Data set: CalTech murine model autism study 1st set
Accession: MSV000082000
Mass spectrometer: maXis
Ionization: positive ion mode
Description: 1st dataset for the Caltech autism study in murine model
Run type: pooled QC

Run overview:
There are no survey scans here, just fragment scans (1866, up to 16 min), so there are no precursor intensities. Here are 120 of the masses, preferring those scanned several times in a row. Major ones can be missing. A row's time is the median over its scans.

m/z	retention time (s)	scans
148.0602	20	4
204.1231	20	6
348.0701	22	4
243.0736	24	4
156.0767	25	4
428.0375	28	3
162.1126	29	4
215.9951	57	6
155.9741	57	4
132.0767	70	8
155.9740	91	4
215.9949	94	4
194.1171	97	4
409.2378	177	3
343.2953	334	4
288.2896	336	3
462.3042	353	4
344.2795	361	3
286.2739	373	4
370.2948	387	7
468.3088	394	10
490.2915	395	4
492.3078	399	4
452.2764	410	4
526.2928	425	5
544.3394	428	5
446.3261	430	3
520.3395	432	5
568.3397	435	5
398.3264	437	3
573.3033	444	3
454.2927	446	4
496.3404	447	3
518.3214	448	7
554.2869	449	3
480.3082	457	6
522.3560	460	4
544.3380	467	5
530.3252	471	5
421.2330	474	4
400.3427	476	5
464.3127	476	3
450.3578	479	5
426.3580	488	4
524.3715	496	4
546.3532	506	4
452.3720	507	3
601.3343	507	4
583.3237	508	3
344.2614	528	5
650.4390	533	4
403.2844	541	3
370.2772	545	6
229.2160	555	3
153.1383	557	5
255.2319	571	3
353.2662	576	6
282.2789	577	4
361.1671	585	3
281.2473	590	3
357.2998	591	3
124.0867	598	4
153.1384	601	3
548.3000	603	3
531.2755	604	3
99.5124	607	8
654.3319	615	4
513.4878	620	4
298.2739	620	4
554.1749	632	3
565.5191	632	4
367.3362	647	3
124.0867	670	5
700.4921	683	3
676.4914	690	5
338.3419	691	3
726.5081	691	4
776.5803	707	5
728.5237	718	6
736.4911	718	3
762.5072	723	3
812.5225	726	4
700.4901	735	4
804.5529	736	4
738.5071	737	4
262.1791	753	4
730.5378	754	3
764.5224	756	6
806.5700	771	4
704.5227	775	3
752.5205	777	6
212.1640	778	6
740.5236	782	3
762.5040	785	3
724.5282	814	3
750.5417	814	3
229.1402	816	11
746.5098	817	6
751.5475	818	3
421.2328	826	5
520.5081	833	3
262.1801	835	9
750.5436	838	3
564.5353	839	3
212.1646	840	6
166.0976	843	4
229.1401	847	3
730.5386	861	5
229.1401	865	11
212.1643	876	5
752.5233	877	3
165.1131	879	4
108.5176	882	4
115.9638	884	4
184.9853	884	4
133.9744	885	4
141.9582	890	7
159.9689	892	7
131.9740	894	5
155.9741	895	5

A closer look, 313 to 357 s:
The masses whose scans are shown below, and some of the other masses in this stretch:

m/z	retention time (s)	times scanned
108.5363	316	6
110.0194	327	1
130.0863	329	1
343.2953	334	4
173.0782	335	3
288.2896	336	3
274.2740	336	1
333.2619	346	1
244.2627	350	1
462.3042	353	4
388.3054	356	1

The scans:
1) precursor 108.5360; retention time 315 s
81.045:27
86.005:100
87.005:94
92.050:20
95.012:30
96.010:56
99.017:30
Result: Unassigned.

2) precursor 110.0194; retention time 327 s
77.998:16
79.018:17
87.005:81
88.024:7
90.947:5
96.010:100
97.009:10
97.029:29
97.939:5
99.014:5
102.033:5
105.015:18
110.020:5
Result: Likely inorganic or metal-containing ion. This scan alone may not settle the call.

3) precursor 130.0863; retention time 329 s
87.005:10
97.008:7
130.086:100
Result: Composition C6H12NO2+; not identified further. This scan alone may not settle the call.

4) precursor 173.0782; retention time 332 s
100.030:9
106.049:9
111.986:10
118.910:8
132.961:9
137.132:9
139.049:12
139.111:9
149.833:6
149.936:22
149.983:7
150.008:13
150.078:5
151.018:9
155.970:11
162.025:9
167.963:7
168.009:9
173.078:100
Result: Not annotated.

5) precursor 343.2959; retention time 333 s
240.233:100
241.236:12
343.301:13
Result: Ion formula probably C19H39N2O3+. This scan alone may not settle the call.
Fragment ions:
240.233: C15H30NO+ (C4H9NO2 lost)

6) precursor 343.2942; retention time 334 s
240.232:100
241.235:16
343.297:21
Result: Ion formula probably C19H39N2O3+. This scan alone may not settle the call.
Fragment ions:
343.297: C19H39N2O3+ precursor
240.232: C15H30NO+ (C4H9NO2 lost)

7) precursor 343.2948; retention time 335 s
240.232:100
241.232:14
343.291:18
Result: Ion formula probably C19H39N2O3+. Likely class: Carboxylic acids and derivatives.
Fragment ions:
343.291: C19H39N2O3+ precursor
240.232: C15H30NO+ (C4H9NO2 lost)

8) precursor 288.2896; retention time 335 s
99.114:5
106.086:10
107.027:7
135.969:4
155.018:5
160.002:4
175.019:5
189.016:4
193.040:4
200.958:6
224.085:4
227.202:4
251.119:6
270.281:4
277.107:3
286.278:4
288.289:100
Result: Composition C17H38NO2+; not identified further.

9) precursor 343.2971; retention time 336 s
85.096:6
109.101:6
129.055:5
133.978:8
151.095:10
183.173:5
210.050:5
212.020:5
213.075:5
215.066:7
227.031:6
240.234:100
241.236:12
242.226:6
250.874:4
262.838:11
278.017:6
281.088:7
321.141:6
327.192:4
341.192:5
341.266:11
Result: Ion formula probably C19H39N2O3+. Likely class: Carboxylic acids and derivatives.
Fragment ions:
240.234: C15H30NO+ (C4H9NO2 lost)
129.055: C6H9O3+
109.101: C8H13+

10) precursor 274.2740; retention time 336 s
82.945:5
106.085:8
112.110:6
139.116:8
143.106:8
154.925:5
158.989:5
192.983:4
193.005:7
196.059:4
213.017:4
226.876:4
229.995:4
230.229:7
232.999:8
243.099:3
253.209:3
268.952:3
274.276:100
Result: Ion formula probably C16H36NO2+.

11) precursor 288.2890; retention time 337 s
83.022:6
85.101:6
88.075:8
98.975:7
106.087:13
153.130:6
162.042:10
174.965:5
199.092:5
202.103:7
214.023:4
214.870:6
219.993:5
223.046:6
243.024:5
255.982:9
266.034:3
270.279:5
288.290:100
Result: Composition C17H38NO2+; not identified further.

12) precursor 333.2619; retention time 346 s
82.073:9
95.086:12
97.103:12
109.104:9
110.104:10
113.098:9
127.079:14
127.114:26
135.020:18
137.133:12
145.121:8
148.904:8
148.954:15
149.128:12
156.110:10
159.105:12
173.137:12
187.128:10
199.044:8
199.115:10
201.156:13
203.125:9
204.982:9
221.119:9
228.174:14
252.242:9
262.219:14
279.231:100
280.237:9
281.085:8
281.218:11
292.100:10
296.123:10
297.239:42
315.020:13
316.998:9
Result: Composition C18H37O5+; not identified further. This scan alone may not settle the call.

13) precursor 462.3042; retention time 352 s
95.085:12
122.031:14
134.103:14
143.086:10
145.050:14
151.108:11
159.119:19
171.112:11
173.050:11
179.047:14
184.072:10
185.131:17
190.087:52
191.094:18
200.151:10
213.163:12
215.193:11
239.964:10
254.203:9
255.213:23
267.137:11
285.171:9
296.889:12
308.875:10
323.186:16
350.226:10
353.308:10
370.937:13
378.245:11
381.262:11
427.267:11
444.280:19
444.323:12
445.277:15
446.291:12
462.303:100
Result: Mass differences fit NH3 to 445.277, H2O + NH3 to 427.267.

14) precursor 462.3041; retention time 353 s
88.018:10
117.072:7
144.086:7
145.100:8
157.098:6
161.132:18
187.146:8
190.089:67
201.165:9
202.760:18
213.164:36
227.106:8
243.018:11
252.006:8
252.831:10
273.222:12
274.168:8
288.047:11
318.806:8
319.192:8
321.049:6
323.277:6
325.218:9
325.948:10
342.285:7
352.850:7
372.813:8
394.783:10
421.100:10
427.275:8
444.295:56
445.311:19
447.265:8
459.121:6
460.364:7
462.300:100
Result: Ion formula probably C27H44NO3S+.
Fragment ions:
462.300: C27H44NO3S+ precursor
444.295: C27H42NO2S+ (H2O lost)
342.285: C20H40NOS+ (C7H4O2 lost)
323.277: C21H39S+ (C6H5NO3 lost)
273.222: C19H29O+ (C8H15NO2S lost)
227.106: C15H15O2+
213.164: C16H21+
201.165: C15H21+
190.089: C8H16NO2S+
161.132: C12H17+
145.100: C11H13+
Possible structures for C27H43NO3S [M+H]+ (probability):
0.21 CC(=O)C1CCC2C3CCC4CC(O)C(N5CCSC(C)(C)C5)CC4(C)C3C(=O)CC12C
0.79 none of these

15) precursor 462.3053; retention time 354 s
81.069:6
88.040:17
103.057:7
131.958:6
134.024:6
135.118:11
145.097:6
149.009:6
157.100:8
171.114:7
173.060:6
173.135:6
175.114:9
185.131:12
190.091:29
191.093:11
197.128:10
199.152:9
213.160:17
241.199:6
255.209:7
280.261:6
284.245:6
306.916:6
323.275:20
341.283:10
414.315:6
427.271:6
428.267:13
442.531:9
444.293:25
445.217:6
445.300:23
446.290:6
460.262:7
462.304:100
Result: Mass differences fit H2O to 444.293.

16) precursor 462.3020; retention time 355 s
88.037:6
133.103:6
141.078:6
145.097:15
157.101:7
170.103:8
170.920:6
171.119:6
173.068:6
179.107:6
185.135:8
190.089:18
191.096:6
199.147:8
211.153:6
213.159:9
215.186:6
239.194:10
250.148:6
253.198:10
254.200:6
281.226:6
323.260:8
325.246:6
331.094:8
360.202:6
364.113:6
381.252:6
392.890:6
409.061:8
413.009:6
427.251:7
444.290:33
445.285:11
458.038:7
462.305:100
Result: Mass differences fit H2O to 444.290.

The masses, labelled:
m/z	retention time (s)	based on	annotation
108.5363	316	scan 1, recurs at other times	unassigned (perhaps background, or a peak's tail)
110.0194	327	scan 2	probably an inorganic or metal-containing ion
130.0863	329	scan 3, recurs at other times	probably C6H12NO2+ (perhaps background, or a peak's tail)
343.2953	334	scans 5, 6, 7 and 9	tentatively C19H39N2O3+
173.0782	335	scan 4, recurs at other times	unassigned (perhaps background, or a peak's tail)
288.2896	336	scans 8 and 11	probably C17H38NO2+
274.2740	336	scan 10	tentatively C16H36NO2+
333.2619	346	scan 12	probably C18H37O5+
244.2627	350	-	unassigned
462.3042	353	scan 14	tentatively C27H44NO3S+
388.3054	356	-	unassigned